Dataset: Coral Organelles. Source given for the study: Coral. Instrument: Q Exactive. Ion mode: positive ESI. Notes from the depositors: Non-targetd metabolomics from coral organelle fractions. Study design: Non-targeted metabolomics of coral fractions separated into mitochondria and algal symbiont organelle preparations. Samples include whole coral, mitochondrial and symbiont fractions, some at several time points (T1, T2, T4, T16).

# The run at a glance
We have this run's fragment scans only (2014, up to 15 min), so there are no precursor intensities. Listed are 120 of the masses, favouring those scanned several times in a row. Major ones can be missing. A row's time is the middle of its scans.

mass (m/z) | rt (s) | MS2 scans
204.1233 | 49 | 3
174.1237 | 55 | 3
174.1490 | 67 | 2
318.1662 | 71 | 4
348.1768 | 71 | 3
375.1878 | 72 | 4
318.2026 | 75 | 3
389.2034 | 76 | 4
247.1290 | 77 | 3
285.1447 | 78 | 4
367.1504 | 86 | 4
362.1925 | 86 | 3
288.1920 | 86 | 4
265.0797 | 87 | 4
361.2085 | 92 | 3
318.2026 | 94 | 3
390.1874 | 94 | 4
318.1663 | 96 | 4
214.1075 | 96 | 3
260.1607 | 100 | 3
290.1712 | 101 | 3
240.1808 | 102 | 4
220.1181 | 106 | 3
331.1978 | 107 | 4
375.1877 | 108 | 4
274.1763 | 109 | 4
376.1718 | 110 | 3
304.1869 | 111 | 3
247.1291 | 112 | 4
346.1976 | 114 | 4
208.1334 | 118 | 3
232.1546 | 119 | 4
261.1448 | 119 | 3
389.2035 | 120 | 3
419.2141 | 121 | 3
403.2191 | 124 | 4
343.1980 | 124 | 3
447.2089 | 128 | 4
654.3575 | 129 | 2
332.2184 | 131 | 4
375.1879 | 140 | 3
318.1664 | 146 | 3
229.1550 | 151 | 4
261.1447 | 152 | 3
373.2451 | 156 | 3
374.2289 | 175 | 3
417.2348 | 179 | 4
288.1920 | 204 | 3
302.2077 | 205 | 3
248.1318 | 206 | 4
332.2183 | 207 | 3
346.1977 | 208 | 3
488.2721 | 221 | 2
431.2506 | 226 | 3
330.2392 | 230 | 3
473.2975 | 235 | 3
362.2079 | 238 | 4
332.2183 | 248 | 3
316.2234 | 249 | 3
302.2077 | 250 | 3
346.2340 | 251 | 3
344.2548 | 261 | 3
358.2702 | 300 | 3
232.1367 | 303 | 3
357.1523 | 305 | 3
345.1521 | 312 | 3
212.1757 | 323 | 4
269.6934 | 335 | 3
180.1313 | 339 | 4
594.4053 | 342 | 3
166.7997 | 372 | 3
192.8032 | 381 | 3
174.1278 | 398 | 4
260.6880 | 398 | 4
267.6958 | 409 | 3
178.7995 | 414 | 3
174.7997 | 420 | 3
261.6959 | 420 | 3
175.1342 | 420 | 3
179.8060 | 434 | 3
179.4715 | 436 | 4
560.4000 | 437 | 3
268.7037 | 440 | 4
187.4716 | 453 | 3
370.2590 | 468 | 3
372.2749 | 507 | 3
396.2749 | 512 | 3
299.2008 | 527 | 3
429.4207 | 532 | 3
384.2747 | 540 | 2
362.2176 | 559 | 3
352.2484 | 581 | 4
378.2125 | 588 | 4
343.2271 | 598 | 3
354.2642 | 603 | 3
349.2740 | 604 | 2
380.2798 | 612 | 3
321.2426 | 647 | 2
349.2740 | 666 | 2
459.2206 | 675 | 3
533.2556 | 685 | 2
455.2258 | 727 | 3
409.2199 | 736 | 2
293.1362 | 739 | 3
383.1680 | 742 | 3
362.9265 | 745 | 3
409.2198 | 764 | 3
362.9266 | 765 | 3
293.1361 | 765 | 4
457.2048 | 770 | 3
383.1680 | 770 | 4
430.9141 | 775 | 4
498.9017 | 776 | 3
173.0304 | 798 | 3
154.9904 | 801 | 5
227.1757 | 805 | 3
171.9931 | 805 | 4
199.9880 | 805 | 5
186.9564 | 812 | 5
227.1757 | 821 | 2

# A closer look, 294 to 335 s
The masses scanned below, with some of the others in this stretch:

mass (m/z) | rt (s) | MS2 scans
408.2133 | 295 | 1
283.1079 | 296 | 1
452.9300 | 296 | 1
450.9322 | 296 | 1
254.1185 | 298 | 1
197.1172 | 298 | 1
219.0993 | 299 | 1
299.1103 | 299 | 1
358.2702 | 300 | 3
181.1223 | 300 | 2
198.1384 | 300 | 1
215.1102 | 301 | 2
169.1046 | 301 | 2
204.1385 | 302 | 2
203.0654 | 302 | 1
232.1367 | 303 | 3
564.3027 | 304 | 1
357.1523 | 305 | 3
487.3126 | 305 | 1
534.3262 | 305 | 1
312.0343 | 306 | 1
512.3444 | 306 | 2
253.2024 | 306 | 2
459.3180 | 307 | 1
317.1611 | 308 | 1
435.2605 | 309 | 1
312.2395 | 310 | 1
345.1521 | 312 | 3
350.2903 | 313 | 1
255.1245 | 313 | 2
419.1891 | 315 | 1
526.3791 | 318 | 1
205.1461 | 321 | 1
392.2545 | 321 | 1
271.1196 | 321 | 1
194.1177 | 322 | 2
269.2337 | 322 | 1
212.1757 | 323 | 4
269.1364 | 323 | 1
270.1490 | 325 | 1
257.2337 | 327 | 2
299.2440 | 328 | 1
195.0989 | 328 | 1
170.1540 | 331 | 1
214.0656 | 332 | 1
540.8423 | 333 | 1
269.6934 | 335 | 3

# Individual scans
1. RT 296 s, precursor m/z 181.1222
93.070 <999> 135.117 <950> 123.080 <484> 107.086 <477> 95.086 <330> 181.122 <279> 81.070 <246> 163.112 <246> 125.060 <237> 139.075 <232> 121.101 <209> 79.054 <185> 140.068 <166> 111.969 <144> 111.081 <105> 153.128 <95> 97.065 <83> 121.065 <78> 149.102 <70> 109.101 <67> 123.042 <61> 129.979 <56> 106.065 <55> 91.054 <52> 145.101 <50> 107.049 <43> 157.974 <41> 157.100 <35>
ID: Ion C11H17O2+, likely [M+H]+ of C11H16O2; structure open. (p = 0.73).
Peaks: m/z 181.122 C11H17O2+ (precursor) | m/z 163.112 C11H15O+ loss of H2O | m/z 153.128 C10H17O+ loss of CO | m/z 145.101 C11H13+ loss of 2 H2O | m/z 139.075 C8H11O2+ loss of C3H6 | m/z 135.117 C10H15+ loss of CH2O2 | m/z 125.060 C7H9O2+ loss of C4H8 | m/z 123.080 C8H11O+ loss of C3H6O | m/z 121.101 C9H13+ loss of C2H4O2 | m/z 121.065 C8H9O+ loss of C3H8O | m/z 111.081 C7H11O+ loss of C4H6O | m/z 109.101 C8H13+ loss of C3H4O2 | m/z 107.086 C8H11+ loss of C3H6O2 | m/z 107.049 C7H7O+ loss of C4H10O | m/z 97.065 C6H9O+ loss of C5H8O | m/z 95.086 C7H11+ loss of C4H6O2 | m/z 93.070 C7H9+ loss of C4H8O2 | m/z 91.054 C7H7+ loss of C4H10O2 | m/z 81.070 C6H9+ | m/z 79.054 C6H7+

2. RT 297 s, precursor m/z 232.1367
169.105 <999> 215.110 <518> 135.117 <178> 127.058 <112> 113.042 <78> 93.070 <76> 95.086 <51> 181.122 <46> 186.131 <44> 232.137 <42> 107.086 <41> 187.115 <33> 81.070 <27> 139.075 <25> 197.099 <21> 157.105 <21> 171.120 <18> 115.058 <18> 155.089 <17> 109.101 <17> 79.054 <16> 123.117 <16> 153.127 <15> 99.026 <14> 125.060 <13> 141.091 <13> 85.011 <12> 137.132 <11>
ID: The ion is C11H22NO2S+. (p = 0.99). Likely class: Carboxylic acids and derivatives.
Peaks: m/z 232.137 C11H22NO2S+ (precursor) | m/z 215.110 C11H19O2S+ loss of NH3 | m/z 186.131 C10H20NS+ loss of CH2O2 | m/z 181.122 C11H17O2+ | m/z 169.105 C10H17S+ loss of CH5NO2 | m/z 135.117 C10H15+ | m/z 127.058 C7H11S+ | m/z 113.042 C6H9S+ | m/z 107.086 C8H11+ | m/z 95.086 C7H11+ | m/z 93.070 C7H9+

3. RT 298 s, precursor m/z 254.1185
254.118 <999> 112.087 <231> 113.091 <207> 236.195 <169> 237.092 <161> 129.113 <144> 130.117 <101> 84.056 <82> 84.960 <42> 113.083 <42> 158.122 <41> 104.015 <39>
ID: The ion is C11H21NNaO2S+. Another ion of the same compound would help confirm this.

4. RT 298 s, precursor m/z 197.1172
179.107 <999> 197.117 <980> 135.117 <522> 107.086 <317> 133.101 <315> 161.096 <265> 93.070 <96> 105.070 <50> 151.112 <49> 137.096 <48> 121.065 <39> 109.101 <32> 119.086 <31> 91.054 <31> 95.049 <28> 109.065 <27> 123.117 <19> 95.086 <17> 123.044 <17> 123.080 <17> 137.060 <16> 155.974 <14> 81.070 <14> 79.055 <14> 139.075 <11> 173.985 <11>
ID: [M+H]+ of Loliolide (C11H16O3); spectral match. CC1(C)CC(O)CC2(C)OC(=O)C=C12. Belongs to Organoheterocyclic compounds > Benzofurans.
Peaks: m/z 197.117 C11H17O3+ (precursor) | m/z 179.107 C11H15O2+ loss of H2O | m/z 161.096 C11H13O+ loss of 2 H2O | m/z 151.112 C10H15O+ loss of CH2O2 | m/z 137.096 C9H13O+ loss of C2H4O2 | m/z 137.060 C8H9O2+ loss of C3H8O | m/z 135.117 C10H15+ loss of CH2O3 | m/z 133.101 C10H13+ loss of CH2O2 + H2O | m/z 123.117 C9H15+ loss of C2H2O3 | m/z 123.080 C8H11O+ loss of C3H6O2 | m/z 123.044 C7H7O2+ loss of C4H10O | m/z 121.065 C8H9O+ loss of C3H8O2 | m/z 119.086 C9H11+ loss of C2H6O3 | m/z 109.101 C8H13+ loss of C3H4O3 | m/z 109.065 C7H9O+ loss of C4H8O2 | m/z 107.086 C8H11+ loss of C3H6O3 | m/z 105.070 C8H9+ loss of C3H8O3 | m/z 95.086 C7H11+ | m/z 95.049 C6H7O+ | m/z 93.070 C7H9+ | m/z 91.054 C7H7+ | m/z 81.070 C6H9+ | m/z 79.055 C6H7+

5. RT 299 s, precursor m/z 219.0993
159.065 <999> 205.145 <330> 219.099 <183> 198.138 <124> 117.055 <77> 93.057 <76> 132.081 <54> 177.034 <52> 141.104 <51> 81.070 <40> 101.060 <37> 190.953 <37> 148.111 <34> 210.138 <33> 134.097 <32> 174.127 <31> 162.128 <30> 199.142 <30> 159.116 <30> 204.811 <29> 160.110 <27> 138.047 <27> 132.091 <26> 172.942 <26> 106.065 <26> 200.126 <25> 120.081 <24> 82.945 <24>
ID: Appears at about the same time as scan 4, and the two masses fit one molecule, C11H16O3, as [M+H]+ there and [M+Na]+ here. The ion is then C11H16NaO3+.

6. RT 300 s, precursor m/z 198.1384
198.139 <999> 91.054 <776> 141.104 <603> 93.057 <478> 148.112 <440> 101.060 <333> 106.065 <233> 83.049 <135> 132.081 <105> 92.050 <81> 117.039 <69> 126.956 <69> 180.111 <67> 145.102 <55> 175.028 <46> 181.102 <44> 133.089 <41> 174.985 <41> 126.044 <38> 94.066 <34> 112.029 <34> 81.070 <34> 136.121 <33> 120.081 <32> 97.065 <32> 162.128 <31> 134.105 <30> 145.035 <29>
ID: Not annotated.

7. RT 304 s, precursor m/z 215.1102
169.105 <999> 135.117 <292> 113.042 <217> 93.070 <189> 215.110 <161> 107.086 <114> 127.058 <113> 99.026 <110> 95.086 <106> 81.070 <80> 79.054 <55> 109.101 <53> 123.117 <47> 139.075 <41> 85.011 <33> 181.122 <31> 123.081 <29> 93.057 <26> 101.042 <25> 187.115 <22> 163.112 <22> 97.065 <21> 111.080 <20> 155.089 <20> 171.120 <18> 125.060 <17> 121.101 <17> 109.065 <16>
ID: The ion is C11H19O2S+. (p = 0.99).
Peaks: m/z 215.110 C11H19O2S+ (precursor) | m/z 169.105 C10H17S+ loss of CH2O2 | m/z 139.075 C8H11O2+ loss of C3H8S | m/z 135.117 C10H15+ loss of CH4O2S | m/z 127.058 C7H11S+ loss of C4H8O2 | m/z 123.117 C9H15+ loss of C2H4O2S | m/z 113.042 C6H9S+ | m/z 109.101 C8H13+ | m/z 107.086 C8H11+ | m/z 99.026 C5H7S+ | m/z 95.086 C7H11+ | m/z 93.070 C7H9+ | m/z 81.070 C6H9+ | m/z 79.054 C6H7+

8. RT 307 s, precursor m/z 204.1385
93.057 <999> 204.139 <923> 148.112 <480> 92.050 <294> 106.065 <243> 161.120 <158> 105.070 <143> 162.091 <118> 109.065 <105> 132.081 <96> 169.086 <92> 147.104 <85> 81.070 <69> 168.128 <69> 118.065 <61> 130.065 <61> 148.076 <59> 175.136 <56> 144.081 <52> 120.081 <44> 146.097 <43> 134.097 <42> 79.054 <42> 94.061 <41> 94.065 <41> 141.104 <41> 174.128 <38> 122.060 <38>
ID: The ion is C13H18NO+. (p = 0.97). Likely class: Pyridines and derivatives.
Peaks: m/z 204.139 C13H18NO+ (precursor) | m/z 162.091 C10H12NO+ loss of C3H6 | m/z 161.120 C11H15N+• | m/z 148.112 C10H14N+ loss of C3H4O | m/z 148.076 C9H10NO+ loss of C4H8 | m/z 146.097 C10H12N+ loss of C3H6O | m/z 144.081 C10H10N+ loss of C3H8O | m/z 134.097 C9H12N+ loss of C4H6O | m/z 132.081 C9H10N+ loss of C4H8O | m/z 130.065 C9H8N+ loss of C4H10O | m/z 120.081 C8H10N+ loss of C5H8O | m/z 118.065 C8H8N+ loss of C5H10O | m/z 109.065 C7H9O+ loss of C6H9N | m/z 106.065 C7H8N+ loss of C6H10O | m/z 105.070 C8H9+ loss of C5H9NO | m/z 94.065 C6H8N+ | m/z 93.057 C6H7N+• | m/z 92.050 C6H6N+ | m/z 81.070 C6H9+ | m/z 79.054 C6H7+

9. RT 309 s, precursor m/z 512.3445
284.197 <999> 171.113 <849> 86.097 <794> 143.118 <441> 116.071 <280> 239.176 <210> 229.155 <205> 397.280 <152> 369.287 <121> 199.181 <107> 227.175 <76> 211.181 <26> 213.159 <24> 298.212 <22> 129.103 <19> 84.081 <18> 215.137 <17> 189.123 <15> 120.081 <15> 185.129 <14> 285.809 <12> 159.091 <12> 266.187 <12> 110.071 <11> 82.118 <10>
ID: Ion C25H46N5O6+, likely [M+H]+ of C25H45N5O6; structure open. (p = 0.97).
Peaks: m/z 397.280 C20H37N4O4+ | m/z 369.287 C19H37N4O3+ | m/z 284.197 C14H26N3O3+ | m/z 239.176 C13H23N2O2+ | m/z 229.155 C11H21N2O3+ | m/z 227.175 C12H23N2O2+ | m/z 199.181 C11H23N2O+ | m/z 171.113 C8H15N2O2+ | m/z 143.118 C7H15N2O+ | m/z 116.071 C5H10NO2+ | m/z 86.097 C5H12N+

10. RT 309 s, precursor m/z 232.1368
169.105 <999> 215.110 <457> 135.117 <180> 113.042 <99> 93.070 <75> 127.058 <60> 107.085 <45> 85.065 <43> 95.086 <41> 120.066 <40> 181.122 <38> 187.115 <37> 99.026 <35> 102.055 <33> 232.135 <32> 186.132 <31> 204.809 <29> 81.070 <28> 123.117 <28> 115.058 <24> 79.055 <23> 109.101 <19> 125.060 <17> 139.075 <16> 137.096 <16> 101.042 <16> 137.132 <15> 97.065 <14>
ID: The ion is C11H22NO2S+. (p = 0.99). Likely class: Carboxylic acids and derivatives.
Peaks: m/z 232.135 C11H22NO2S+ (precursor) | m/z 215.110 C11H19O2S+ loss of NH3 | m/z 169.105 C10H17S+ loss of CH5NO2 | m/z 135.117 C10H15+ | m/z 127.058 C7H11S+ | m/z 113.042 C6H9S+ | m/z 107.085 C8H11+ | m/z 95.086 C7H11+ | m/z 93.070 C7H9+ | m/z 85.065 C5H9O+

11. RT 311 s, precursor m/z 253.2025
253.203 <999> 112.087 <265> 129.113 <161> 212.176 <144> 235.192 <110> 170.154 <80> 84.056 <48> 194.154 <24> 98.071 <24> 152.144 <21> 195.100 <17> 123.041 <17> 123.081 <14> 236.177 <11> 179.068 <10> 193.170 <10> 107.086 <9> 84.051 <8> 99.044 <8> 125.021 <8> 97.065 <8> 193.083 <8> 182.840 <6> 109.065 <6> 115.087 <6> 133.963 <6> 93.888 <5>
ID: Best ion formula, uncertain: C13H25N4O+. (p = 0.81).
Peaks: m/z 253.203 C13H25N4O+ (precursor) | m/z 235.192 C13H23N4+ loss of H2O | m/z 212.176 C11H22N3O+ loss of C2H3N | m/z 194.154 C12H20NO+ loss of CH5N3 | m/z 170.154 C10H20NO+ loss of C3H5N3 | m/z 152.144 C10H18N+ | m/z 129.113 C5H13N4+ | m/z 123.081 C8H11O+ | m/z 112.087 C5H10N3+ | m/z 98.071 C4H8N3+ | m/z 84.056 C3H6N3+

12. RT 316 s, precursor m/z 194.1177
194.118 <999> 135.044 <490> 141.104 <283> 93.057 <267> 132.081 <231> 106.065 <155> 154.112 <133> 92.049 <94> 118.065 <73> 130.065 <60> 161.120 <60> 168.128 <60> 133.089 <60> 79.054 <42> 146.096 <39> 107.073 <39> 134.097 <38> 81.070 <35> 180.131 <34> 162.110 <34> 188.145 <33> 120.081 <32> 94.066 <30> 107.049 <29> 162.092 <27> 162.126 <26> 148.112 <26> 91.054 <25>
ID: The ion is C11H16NO2+. (p = 0.94).
Peaks: m/z 194.118 C11H16NO2+ (precursor) | m/z 162.092 C10H12NO+ loss of CH4O | m/z 148.112 C10H14N+ loss of CH2O2 | m/z 146.096 C10H12N+ loss of CH4O2 | m/z 135.044 C8H7O2+ loss of C3H9N | m/z 134.097 C9H12N+ loss of C2H4O2 | m/z 133.089 C9H11N+• | m/z 132.081 C9H10N+ loss of C2H6O2 | m/z 130.065 C9H8N+ | m/z 120.081 C8H10N+ loss of C3H6O2 | m/z 118.065 C8H8N+ loss of C3H8O2 | m/z 107.049 C7H7O+ loss of C4H9NO | m/z 106.065 C7H8N+ loss of C4H8O2 | m/z 94.066 C6H8N+ | m/z 93.057 C6H7N+• | m/z 92.049 C6H6N+ | m/z 91.054 C7H7+ | m/z 81.070 C6H9+ | m/z 79.054 C6H7+

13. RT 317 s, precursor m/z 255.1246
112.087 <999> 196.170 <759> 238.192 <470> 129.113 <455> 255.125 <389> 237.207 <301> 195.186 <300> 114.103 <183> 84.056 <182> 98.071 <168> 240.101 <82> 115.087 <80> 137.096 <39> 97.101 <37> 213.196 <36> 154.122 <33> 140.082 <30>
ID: By mass alone: 129.113 C5H13N4+, 115.087 C5H11N2O+, 114.103 C5H12N3+, 84.056 C3H6N3+.

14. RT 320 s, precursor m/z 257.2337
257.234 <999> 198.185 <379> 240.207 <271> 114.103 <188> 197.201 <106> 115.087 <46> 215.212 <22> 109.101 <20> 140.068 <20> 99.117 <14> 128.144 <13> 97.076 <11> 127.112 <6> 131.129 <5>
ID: Level 3: related to the [M+H]+ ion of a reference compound, CCCC(=O)NCCCCN=C(N)N, with +C4H8 (+56.0626 Da). Ion C13H29N4O+, neutral C13H28N4O.
Peaks: m/z 257.234 C13H29N4O+ (precursor) | m/z 240.207 C13H26N3O+ loss of NH3 | m/z 215.212 C12H27N2O+ loss of CH2N2 | m/z 198.185 C12H24NO+ loss of CH5N3 | m/z 197.201 C12H25N2+ loss of CH4N2O | m/z 128.144 C8H18N+ | m/z 115.087 C5H11N2O+ | m/z 114.103 C5H12N3+

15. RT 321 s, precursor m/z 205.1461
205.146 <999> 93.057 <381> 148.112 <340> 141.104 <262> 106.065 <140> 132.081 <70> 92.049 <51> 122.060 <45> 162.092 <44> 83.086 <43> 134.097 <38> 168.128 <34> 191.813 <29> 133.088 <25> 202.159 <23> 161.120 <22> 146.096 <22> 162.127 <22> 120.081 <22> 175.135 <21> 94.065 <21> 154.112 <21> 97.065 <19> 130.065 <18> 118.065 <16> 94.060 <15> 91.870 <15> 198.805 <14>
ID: By mass alone: 148.112 C10H14N+, 146.096 C10H12N+, 134.097 C9H12N+, 132.081 C9H10N+, 120.081 C8H10N+, 106.065 C7H8N+, 94.065 C6H8N+, 92.049 C6H6N+, 83.086 C6H11+.

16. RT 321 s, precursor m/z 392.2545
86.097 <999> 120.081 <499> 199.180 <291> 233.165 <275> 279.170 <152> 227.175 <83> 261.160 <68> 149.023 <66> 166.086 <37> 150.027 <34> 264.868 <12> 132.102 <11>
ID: Tentatively Leu-Leu-Phe, CC(C)CC(N)C(=O)NC(CC(C)C)C(=O)NC(Cc1ccccc1)C(=O)O or a related isomer (C21H33N3O4, [M+H]+). (p = 0.52). Likely class: Polypeptides.
Ranked candidates for C21H33N3O4 [M+H]+: Leu-Leu-Phe, CC(C)CC(N)C(=O)NC(CC(C)C)C(=O)NC(Cc1ccccc1)C(=O)O 21% | Ile-Leu-Phe, CCC(C)C(N)C(=O)NC(CC(C)C)C(=O)NC(Cc1ccccc1)C(=O)O 5% | Leu-Ile-Phe, CCC(C)C(NC(=O)C(N)CC(C)C)C(=O)NC(Cc1ccccc1)C(=O)O 5% | Ile-Ile-Phe, CCC(C)C(N)C(=O)NC(C(=O)NC(Cc1ccccc1)C(=O)O)C(C)CC 4% | something else 65%
Peaks: m/z 279.170 C15H23N2O3+ | m/z 261.160 C15H21N2O2+ | m/z 233.165 C14H21N2O+ | m/z 227.175 C12H23N2O2+ | m/z 199.180 C11H23N2O+ | m/z 149.023 C8H5O3+ | m/z 120.081 C8H10N+ | m/z 86.097 C5H12N+

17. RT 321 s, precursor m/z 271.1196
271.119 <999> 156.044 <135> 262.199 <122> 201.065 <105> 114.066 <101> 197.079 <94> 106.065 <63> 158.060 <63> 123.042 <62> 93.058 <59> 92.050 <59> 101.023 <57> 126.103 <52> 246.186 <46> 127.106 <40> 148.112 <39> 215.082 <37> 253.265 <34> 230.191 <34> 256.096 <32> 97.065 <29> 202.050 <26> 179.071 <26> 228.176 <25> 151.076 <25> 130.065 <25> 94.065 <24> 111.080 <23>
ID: By mass alone: 151.076 C9H11O2+, 148.112 C10H14N+, 130.065 C9H8N+, 111.080 C7H11O+, 106.065 C7H8N+, 101.023 C4H5O3+, 97.065 C6H9O+, 94.065 C6H8N+, 92.050 C6H6N+.

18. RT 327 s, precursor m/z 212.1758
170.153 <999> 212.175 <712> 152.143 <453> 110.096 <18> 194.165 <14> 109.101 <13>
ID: Ion C11H22N3O+, likely [M+H]+ of C11H21N3O; structure open. (p = 0.82).
Peaks: m/z 212.175 C11H22N3O+ (precursor) | m/z 170.153 C10H20NO+ loss of CH2N2 | m/z 152.143 C10H18N+ loss of CH4N2O

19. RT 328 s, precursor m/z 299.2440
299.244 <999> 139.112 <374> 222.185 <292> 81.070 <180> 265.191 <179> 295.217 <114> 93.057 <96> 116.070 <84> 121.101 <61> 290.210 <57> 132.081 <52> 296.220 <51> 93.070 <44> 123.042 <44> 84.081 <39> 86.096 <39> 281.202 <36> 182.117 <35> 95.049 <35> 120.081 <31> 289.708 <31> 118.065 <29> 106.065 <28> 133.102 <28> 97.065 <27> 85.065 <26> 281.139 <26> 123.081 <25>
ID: Tentative formulas, best first: C15H31N4O2+, score 0.59. If right, neutral C15H30N4O2, [M+H]+. Under C15H31N4O2+: fragments: 222.185 C14H24NO+, 139.112 C9H15O+, 133.102 C10H13+, 132.081 C9H10N+, 123.081 C8H11O+, 121.101 C9H13+, 120.081 C8H10N+, 118.065 C8H8N+, 116.070 C5H10NO2+, 106.065 C7H8N+, 97.065 C6H9O+, 95.049 C6H7O+, 93.070 C7H9+, 86.096 C5H12N+, 85.065 C5H9O+, 84.081 C5H10N+, 81.070 C6H9+.

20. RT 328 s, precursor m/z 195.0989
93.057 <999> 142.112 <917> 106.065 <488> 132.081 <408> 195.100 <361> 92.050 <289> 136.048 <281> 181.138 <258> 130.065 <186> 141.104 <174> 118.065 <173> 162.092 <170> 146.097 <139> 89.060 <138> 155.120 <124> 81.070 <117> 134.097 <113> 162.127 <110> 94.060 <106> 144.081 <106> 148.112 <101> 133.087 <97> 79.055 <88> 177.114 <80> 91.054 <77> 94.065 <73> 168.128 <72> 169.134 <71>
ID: Best ion formula, uncertain: C9H16NaO3+. The call may need more than this one scan. Some main peaks are unassigned, so the spectrum may be mixed.

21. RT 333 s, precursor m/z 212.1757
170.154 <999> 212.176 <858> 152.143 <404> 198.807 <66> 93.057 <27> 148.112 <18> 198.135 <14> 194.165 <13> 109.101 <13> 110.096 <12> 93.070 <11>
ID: Ion C11H22N3O+, likely [M+H]+ of C11H21N3O; structure open. (p = 0.82).
Peaks: m/z 212.176 C11H22N3O+ (precursor) | m/z 170.154 C10H20NO+ loss of CH2N2 | m/z 152.143 C10H18N+ loss of CH4N2O

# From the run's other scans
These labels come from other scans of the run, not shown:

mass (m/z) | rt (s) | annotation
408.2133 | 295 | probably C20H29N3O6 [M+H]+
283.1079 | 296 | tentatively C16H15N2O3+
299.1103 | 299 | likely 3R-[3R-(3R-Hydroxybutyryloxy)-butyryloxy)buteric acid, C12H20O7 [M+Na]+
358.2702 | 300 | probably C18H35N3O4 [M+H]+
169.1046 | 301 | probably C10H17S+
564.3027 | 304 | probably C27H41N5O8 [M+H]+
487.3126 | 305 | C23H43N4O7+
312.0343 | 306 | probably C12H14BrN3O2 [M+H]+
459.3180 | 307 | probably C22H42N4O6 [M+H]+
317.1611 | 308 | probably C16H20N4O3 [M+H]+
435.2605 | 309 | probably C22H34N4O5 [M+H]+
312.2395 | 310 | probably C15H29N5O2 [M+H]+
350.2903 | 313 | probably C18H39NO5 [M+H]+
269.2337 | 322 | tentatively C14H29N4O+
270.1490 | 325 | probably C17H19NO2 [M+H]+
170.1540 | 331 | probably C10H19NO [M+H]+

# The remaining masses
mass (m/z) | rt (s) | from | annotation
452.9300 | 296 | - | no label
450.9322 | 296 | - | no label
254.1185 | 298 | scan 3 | probably C11H21NNaO2S+
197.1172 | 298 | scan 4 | putatively Loliolide, C11H16O3 [M+H]+
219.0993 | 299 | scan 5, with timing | probably [M+Na]+ of the molecule that gives 197.1172 (putatively Loliolide)
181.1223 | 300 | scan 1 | probably C11H16O2 [M+H]+
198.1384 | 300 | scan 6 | no label
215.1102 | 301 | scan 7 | C11H19O2S+
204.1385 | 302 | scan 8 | C13H18NO+
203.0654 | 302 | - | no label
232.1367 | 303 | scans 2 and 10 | C11H22NO2S+
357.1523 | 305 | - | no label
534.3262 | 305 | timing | probably [M+Na]+ of the molecule that gives 512.3444 (C25H45N5O6)
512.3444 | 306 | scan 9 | probably C25H45N5O6 [M+H]+
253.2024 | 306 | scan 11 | tentatively C13H25N4O+
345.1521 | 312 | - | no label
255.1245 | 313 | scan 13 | no label
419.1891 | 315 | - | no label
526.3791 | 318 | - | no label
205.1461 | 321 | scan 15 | no label
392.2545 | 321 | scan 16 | tentatively Leu-Leu-Phe or an isomer, C21H33N3O4 [M+H]+
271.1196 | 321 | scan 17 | no label
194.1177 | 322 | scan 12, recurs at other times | C11H16NO2+ (perhaps background, or a peak's tail)
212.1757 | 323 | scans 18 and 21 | probably C11H21N3O [M+H]+
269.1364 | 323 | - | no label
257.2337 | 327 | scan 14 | probably C13H28N4O [M+H]+
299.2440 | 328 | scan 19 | no label
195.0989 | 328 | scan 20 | tentatively C9H16NaO3+ (the spectrum may be mixed)
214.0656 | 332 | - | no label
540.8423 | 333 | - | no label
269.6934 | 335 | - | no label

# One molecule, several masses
- At 298 s, 2 masses probably come from one molecule, putatively Loliolide (C11H16O3): 197.1172 [M+H]+ and 219.0993 [M+Na]+.
- At 306 s, 2 masses probably come from one molecule, C25H45N5O6: 512.3444 [M+H]+ and 534.3262 [M+Na]+.